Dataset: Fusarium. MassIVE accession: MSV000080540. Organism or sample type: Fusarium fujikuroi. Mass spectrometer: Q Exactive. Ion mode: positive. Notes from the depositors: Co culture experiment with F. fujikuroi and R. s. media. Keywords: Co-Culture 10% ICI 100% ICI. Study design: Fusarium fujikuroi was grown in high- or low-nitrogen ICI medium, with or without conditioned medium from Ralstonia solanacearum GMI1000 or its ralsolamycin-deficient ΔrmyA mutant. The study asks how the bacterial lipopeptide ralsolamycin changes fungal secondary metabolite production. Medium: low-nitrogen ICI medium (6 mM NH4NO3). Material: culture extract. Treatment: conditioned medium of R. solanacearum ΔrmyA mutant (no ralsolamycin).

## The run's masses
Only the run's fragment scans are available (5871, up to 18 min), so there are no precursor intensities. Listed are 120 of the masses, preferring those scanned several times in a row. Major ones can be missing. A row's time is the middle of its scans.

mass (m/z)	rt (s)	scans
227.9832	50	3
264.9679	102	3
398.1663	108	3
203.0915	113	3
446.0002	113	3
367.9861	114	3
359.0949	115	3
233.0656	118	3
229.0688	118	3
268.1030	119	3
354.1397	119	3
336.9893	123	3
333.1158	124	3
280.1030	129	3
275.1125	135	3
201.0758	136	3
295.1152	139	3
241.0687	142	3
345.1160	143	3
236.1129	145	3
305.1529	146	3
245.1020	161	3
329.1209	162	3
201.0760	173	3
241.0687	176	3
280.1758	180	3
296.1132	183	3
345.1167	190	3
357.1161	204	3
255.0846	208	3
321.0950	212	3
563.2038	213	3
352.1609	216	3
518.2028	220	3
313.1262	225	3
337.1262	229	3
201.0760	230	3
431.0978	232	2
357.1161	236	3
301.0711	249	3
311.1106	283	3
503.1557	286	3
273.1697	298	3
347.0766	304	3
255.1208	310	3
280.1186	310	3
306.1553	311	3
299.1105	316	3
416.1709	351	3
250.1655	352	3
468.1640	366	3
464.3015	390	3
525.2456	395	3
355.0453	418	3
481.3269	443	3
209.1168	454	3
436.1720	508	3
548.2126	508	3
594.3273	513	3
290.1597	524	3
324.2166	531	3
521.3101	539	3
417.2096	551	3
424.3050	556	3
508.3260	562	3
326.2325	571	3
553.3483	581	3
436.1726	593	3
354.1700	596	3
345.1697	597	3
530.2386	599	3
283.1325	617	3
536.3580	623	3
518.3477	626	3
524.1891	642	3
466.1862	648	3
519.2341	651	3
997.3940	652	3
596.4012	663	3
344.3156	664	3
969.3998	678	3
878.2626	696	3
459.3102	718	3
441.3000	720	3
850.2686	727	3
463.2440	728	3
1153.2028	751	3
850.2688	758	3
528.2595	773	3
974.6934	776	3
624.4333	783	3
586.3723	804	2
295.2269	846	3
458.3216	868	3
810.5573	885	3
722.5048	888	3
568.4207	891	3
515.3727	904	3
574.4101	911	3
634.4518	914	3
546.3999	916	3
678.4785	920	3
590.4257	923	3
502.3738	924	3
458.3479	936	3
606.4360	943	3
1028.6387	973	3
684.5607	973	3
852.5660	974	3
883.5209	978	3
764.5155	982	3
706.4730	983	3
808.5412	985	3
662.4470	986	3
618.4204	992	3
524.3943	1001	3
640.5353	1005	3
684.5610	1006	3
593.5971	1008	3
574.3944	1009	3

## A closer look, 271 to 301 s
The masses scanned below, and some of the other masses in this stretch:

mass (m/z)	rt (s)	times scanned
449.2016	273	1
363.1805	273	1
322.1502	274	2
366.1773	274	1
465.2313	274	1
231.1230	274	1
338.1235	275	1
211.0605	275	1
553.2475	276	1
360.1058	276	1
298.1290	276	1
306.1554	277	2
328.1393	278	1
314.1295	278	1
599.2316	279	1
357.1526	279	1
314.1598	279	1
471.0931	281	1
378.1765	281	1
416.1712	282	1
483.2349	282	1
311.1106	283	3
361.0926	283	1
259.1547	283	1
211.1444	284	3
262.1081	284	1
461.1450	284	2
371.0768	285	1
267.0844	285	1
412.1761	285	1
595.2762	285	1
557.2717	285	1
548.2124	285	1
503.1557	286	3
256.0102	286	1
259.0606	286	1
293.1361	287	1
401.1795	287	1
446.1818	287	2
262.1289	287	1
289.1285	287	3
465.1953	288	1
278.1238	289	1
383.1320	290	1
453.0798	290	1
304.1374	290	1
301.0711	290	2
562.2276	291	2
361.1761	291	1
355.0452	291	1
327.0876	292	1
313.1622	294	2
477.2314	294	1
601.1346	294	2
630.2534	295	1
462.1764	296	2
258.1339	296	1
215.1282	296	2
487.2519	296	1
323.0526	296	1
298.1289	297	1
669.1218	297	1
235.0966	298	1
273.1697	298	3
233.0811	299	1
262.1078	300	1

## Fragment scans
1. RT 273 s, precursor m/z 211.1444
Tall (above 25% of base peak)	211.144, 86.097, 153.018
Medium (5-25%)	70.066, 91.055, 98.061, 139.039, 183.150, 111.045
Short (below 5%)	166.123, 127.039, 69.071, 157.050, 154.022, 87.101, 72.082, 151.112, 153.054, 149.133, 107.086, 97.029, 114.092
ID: Ion formula C11H19N2O2+; adduct and structure open.
Candidates for C11H18N2O2 [M+H]+, with the chance of each: Cyclo(proline-leucine), CC(C)CC1NC(=O)C2CCCN2C1=O (25%); not listed (75%)
Assigned peaks: 69.071 = C5H9+; 70.066 = C4H8N+; 72.082 = C4H10N+; 86.097 = C5H12N+; 91.055 = C7H7+; 97.029 = C5H5O2+; 98.061 = C5H8NO+; 107.086 = C8H11+; 111.045 = C6H7O2+; 114.092 = C6H12NO+; 151.112 = C10H15O+; 166.123 = C10H16NO+; 183.150 = C10H19N2O+; 211.144 = C11H19N2O2+ precursor

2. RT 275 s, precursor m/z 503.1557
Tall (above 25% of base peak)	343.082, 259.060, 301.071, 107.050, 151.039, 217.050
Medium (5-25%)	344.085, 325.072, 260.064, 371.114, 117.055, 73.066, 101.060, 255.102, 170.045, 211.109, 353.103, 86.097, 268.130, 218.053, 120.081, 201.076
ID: Losses from the precursor: C5H8O4 to 371.114. Small ions: 120.081 C8H10N+, 117.055 C5H9O3+, 107.050 C7H7O+, 101.060 C5H9O2+, 86.097 C5H12N+, 73.066 C4H9O+.

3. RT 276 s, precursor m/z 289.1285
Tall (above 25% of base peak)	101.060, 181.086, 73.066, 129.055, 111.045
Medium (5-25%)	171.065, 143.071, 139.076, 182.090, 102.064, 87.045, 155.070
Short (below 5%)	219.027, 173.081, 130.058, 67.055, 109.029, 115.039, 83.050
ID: Formula only (level 4): C13H20O7, [M+H]+.
Assigned peaks: 73.066 = C4H9O+; 87.045 = C4H7O2+; 101.060 = C5H9O2+; 111.045 = C6H7O2+; 129.055 = C6H9O3+; 139.076 = C8H11O2+; 143.071 = C7H11O3+; 155.070 = C8H11O3+; 171.065 = C8H11O4+; 173.081 = C8H13O4+; 181.086 = C10H13O3+

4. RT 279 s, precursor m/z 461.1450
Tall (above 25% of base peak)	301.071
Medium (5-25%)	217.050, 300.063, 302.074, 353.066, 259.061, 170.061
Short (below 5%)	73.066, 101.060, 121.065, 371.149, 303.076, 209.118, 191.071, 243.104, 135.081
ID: Tentative formulas, best first: C24H21N4O6+ 0.24.

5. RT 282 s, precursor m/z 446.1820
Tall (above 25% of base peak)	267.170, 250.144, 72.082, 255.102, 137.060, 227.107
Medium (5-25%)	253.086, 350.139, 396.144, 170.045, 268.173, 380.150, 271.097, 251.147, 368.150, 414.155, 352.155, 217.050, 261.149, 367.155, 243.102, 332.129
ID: Small ions: 72.082 C4H10N+.

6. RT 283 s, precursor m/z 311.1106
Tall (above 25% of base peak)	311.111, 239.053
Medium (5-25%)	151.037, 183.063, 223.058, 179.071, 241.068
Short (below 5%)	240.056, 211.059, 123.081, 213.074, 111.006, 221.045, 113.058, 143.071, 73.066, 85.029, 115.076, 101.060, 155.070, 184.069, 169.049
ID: Small ions: 123.081 C8H11O+, 115.076 C6H11O2+, 101.060 C5H9O2+, 85.029 C4H5O2+, 73.066 C4H9O+.

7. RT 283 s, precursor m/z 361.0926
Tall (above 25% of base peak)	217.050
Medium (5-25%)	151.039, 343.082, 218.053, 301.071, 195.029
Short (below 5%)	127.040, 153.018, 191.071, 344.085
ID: Ion formula probably C18H17O8+.
Assigned peaks: 127.040 = C6H7O3+; 151.039 = C8H7O3+; 153.018 = C7H5O4+; 195.029 = C9H7O5+; 217.050 = C12H9O4+; 301.071 = C16H13O6+; 343.082 = C18H15O7+

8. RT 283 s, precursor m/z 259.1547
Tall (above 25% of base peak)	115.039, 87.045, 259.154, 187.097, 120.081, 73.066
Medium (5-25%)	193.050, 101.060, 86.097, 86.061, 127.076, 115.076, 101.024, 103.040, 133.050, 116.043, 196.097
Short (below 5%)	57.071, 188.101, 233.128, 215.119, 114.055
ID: Small ions: 127.076 C7H11O2+, 120.081 C8H10N+, 115.076 C6H11O2+, 115.039 C5H7O3+, 103.040 C4H7O3+, 101.060 C5H9O2+, 101.024 C4H5O3+, 87.045 C4H7O2+, 86.097 C5H12N+, 86.061 C4H8NO+, 73.066 C4H9O+. Possible markers: 120.081 (phenylalanine immonium).

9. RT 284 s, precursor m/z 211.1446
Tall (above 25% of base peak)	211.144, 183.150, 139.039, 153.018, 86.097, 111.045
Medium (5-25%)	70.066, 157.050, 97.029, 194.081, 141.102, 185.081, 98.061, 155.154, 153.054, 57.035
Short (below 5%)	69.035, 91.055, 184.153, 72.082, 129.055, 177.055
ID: Ion formula probably C11H19N2O2+. Likely class: Carboxylic acids and derivatives.
Assigned peaks: 57.035 = C3H5O+; 69.035 = C4H5O+; 70.066 = C4H8N+; 72.082 = C4H10N+; 86.097 = C5H12N+; 91.055 = C7H7+; 97.029 = C5H5O2+; 98.061 = C5H8NO+; 111.045 = C6H7O2+; 141.102 = C7H13N2O+; 155.154 = C9H19N2+; 183.150 = C10H19N2O+; 211.144 = C11H19N2O2+ precursor

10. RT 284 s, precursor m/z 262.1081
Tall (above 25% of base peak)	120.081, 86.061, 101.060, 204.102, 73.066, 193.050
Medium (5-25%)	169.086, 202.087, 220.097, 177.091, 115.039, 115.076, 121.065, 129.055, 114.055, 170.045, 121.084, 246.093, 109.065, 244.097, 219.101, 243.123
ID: Ion formula probably C14H16NO4+.
Assigned peaks: 73.066 = C4H9O+; 86.061 = C4H8NO+; 101.060 = C5H9O2+; 109.065 = C7H9O+; 114.055 = C5H8NO2+; 115.039 = C5H7O3+; 115.076 = C6H11O2+; 120.081 = C8H10N+; 121.065 = C8H9O+; 129.055 = C6H9O3+; 169.086 = C9H13O3+; 170.045 = C7H8NO4+; 177.091 = C11H13O2+; 193.050 = C10H9O4+; 202.087 = C12H12NO2+; 204.102 = C12H14NO2+; 220.097 = C12H14NO3+; 244.097 = C14H14NO3+

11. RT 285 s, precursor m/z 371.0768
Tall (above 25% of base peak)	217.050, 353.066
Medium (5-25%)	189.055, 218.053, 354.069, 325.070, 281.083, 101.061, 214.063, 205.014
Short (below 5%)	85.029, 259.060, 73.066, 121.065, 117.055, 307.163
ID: The ion is best explained as C19H15O8+.
Assigned peaks: 189.055 = C11H9O3+; 217.050 = C12H9O4+; 281.083 = C17H13O4+; 353.066 = C19H13O7+

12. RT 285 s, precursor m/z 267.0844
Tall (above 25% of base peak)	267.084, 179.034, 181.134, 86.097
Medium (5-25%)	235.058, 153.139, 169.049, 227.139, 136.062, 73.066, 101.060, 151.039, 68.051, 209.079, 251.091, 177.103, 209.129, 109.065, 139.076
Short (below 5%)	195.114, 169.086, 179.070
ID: Small ions: 136.062 C5H6N5+, 109.065 C7H9O+, 101.060 C5H9O2+, 86.097 C5H12N+, 73.066 C4H9O+. Possible markers: 136.062 (protonated adenine), 86.097 (leucine or isoleucine immonium).

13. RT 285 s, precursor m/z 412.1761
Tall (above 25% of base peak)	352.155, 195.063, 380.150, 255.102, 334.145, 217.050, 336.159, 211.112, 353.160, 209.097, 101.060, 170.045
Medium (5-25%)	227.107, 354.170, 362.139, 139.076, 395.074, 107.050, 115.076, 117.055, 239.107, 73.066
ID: Likely calcium adduct ion: CaC16H35NO6Cl+.

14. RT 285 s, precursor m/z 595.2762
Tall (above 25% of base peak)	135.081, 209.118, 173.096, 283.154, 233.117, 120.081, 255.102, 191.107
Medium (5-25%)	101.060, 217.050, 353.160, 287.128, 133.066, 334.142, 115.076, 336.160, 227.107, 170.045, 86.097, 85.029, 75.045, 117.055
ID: Small ions: 135.081 C9H11O+, 120.081 C8H10N+, 117.055 C5H9O3+, 115.076 C6H11O2+, 101.060 C5H9O2+, 86.097 C5H12N+, 85.029 C4H5O2+, 75.045 C3H7O2+. Possible markers: 120.081 (phenylalanine immonium).

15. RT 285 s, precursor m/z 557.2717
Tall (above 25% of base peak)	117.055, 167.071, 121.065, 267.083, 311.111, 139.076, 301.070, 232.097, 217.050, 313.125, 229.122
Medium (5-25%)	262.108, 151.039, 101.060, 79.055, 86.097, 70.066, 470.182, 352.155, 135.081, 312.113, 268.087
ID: Small ions: 121.065 C8H9O+, 117.055 C5H9O3+, 101.060 C5H9O2+, 86.097 C5H12N+, 79.055 C6H7+. Possible markers: 86.097 (leucine or isoleucine immonium).

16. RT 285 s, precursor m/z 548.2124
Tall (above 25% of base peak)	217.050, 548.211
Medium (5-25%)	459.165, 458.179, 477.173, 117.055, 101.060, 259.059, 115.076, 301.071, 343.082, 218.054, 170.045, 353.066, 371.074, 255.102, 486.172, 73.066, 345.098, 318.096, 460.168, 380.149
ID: Small ions: 117.055 C5H9O3+, 101.060 C5H9O2+, 73.066 C4H9O+.

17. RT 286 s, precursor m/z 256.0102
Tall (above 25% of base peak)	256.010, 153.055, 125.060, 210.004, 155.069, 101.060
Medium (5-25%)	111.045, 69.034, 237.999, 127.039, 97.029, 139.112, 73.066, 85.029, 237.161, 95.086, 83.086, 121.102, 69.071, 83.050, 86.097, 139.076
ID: Tentative formulas, best first: C10H10NO3S2+ 0.81. If right, neutral C10H9NO3S2, [M+H]+. Under C10H10NO3S2+: assigned product ions: 237.999 C10H8NO2S2+, 210.004 C9H8NOS2+, 153.055 C8H9O3+, 127.039 C6H7O3+, 125.060 C7H9O2+, 111.045 C6H7O2+, 97.029 C5H5O2+, 85.029 C4H5O2+, 83.050 C5H7O+, 69.034 C4H5O+.

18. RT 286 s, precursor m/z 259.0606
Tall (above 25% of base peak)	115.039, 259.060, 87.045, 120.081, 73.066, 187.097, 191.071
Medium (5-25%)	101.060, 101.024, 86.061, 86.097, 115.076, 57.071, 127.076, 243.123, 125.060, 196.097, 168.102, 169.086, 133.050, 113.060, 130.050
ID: Small ions: 130.050 C5H8NO3+, 101.060 C5H9O2+, 101.024 C4H5O3+, 87.045 C4H7O2+, 86.061 C4H8NO+, 73.066 C4H9O+.

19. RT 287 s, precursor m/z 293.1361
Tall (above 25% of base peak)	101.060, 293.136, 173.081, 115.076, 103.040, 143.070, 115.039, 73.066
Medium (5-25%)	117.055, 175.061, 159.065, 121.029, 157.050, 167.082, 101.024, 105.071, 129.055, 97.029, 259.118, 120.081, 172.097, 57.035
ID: Small ions: 129.055 C6H9O3+, 120.081 C8H10N+, 117.055 C5H9O3+, 115.076 C6H11O2+, 115.039 C5H7O3+, 105.071 C8H9+, 103.040 C4H7O3+, 101.060 C5H9O2+, 101.024 C4H5O3+, 97.029 C5H5O2+, 73.066 C4H9O+.

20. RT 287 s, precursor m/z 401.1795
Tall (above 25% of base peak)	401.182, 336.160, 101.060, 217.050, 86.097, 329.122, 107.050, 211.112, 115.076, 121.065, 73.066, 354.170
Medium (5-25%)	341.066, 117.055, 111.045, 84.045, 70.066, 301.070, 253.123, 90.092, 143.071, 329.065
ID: Small ions: 143.071 C7H11O3+, 121.065 C8H9O+, 117.055 C5H9O3+, 115.076 C6H11O2+, 111.045 C6H7O2+, 107.050 C7H7O+, 101.060 C5H9O2+, 90.092 C4H12NO+, 86.097 C5H12N+, 84.045 C4H6NO+, 73.066 C4H9O+. Possible markers: 86.097 (leucine or isoleucine immonium), 84.045 (glutamate or glutamine fragment).

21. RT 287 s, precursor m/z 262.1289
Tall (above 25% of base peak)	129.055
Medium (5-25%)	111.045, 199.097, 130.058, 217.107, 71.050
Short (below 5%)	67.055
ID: Likely formula C11H16O6 ([M+NH4]+, ion C11H20NO6+).
Assigned peaks: 71.050 = C4H7O+; 111.045 = C6H7O2+; 129.055 = C6H9O3+; 199.097 = C10H15O4+; 217.107 = C10H17O5+

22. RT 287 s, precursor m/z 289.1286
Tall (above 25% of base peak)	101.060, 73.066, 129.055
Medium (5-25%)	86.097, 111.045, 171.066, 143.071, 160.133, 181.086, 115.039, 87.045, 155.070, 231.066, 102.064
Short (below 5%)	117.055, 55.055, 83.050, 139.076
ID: Small ions: 143.071 C7H11O3+, 129.055 C6H9O3+, 115.039 C5H7O3+, 111.045 C6H7O2+, 101.060 C5H9O2+, 87.045 C4H7O2+, 86.097 C5H12N+, 73.066 C4H9O+. Possible markers: 86.097 (leucine or isoleucine immonium).

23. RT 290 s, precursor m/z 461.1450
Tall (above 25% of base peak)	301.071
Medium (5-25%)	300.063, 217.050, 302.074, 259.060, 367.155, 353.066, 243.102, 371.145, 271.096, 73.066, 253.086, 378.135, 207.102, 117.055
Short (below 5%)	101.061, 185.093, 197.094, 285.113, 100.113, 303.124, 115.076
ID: Small ions: 117.055 C5H9O3+, 73.066 C4H9O+. Tentative formulas, best first: C24H21N4O6+ 0.11.

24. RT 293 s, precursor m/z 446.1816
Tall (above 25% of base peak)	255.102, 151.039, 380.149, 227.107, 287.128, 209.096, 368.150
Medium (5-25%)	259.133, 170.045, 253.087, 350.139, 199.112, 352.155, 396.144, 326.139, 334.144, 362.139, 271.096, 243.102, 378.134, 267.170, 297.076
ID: Ion formula probably C23H28NO8+.
Assigned peaks: 151.039 = C8H7O3+; 170.045 = C7H8NO4+; 199.112 = C14H15O+; 209.096 = C15H13O+; 227.107 = C15H15O2+; 243.102 = C15H15O3+; 253.087 = C16H13O3+; 255.102 = C16H15O3+; 259.133 = C16H19O3+; 287.128 = C17H19O4+; 297.076 = C17H13O5+; 326.139 = C19H20NO4+; 334.144 = C21H20NO3+; 350.139 = C21H20NO4+; 352.155 = C21H22NO4+; 362.139 = C22H20NO4+; 368.150 = C21H22NO5+; 378.134 = C22H20NO5+; 380.149 = C22H22NO5+; 396.144 = C22H22NO6+

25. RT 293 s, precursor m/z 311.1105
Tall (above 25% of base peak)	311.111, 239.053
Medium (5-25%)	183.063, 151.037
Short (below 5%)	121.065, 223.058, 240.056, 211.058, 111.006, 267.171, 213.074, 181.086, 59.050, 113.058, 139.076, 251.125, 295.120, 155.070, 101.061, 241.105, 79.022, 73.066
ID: Small ions: 121.065 C8H9O+. Tentative formulas, best first: C13H20NaO7+ 0.09.

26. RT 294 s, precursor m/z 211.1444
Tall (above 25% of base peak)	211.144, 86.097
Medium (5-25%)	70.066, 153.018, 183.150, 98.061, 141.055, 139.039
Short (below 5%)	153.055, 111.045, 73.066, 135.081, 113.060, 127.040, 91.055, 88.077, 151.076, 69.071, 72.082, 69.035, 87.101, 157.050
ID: Ion formula C11H19N2O2+; adduct and structure open. Likely class: Carboxylic acids and derivatives.
Assigned peaks: 69.035 = C4H5O+; 69.071 = C5H9+; 70.066 = C4H8N+; 72.082 = C4H10N+; 73.066 = C4H9O+; 86.097 = C5H12N+; 88.077 = C4H10NO+; 91.055 = C7H7+; 98.061 = C5H8NO+; 111.045 = C6H7O2+; 113.060 = C6H9O2+; 135.081 = C9H11O+; 151.076 = C9H11O2+; 183.150 = C10H19N2O+; 211.144 = C11H19N2O2+ precursor

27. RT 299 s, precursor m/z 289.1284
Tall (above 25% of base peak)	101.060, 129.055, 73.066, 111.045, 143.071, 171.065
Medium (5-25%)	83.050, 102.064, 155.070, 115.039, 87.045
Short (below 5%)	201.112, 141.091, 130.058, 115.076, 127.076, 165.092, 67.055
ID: Formula C13H20O7 ([M+H]+), rings plus double bonds: 4. No structure assigned.
Assigned peaks: 73.066 = C4H9O+; 83.050 = C5H7O+; 87.045 = C4H7O2+; 101.060 = C5H9O2+; 111.045 = C6H7O2+; 115.039 = C5H7O3+; 129.055 = C6H9O3+; 143.071 = C7H11O3+; 155.070 = C8H11O3+; 171.065 = C8H11O4+; 201.112 = C10H17O4+

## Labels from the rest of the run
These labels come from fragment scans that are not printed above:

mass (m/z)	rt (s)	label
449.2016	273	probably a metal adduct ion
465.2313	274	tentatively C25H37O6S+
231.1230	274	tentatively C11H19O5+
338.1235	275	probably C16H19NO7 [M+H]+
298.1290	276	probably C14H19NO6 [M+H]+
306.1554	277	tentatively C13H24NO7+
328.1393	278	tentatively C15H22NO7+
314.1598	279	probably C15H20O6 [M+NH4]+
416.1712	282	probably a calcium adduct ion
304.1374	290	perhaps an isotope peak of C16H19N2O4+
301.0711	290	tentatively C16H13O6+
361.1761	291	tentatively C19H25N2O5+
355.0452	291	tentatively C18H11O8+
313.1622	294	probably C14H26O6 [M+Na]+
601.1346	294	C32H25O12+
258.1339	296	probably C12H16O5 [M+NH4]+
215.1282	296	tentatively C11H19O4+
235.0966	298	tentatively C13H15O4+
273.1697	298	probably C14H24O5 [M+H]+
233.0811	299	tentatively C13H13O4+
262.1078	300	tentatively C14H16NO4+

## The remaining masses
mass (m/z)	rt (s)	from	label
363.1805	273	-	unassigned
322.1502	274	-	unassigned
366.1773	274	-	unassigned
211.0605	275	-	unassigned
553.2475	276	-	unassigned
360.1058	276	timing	probably [M+Na]+ of the molecule that gives 338.1235 (C16H19NO7)
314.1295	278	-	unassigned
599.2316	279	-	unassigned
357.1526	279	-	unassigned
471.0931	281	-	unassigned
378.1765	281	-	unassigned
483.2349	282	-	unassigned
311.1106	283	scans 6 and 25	unassigned
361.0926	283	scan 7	tentatively C18H17O8+
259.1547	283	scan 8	unassigned
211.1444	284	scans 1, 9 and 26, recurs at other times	C11H19N2O2+ (perhaps background, or a peak's tail)
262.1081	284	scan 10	tentatively C14H16NO4+
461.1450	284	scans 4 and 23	unassigned
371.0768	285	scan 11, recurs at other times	C19H15O8+ (perhaps background, or a peak's tail)
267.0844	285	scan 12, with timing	probably [M+Na]+ of the molecule that gives 262.1289 (C11H16O6)
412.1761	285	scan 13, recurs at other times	probably a calcium adduct ion (perhaps background, or a peak's tail)
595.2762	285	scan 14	unassigned
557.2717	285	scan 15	unassigned
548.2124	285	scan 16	unassigned
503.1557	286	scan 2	unassigned
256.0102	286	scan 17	unassigned
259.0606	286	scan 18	unassigned
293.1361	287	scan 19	unassigned
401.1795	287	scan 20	unassigned
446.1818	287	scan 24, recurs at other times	tentatively C23H28NO8+ (perhaps background, or a peak's tail)
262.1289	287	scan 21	probably C11H16O6 [M+NH4]+
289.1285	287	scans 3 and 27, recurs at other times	probably C13H20O7 [M+H]+ (perhaps background, or a peak's tail)
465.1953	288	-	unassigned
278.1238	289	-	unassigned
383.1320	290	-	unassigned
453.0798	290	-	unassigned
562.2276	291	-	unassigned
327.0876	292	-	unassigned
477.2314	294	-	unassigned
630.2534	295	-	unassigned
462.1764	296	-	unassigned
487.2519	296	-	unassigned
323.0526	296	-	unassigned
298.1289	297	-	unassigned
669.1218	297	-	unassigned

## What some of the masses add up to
- At 275 s, 2 masses probably come from one molecule, C16H19NO7: 338.1235 [M+H]+ and 360.1058 [M+Na]+.
- At 287 s, 2 masses probably come from one molecule, C11H16O6: 262.1289 [M+NH4]+ and 267.0844 [M+Na]+.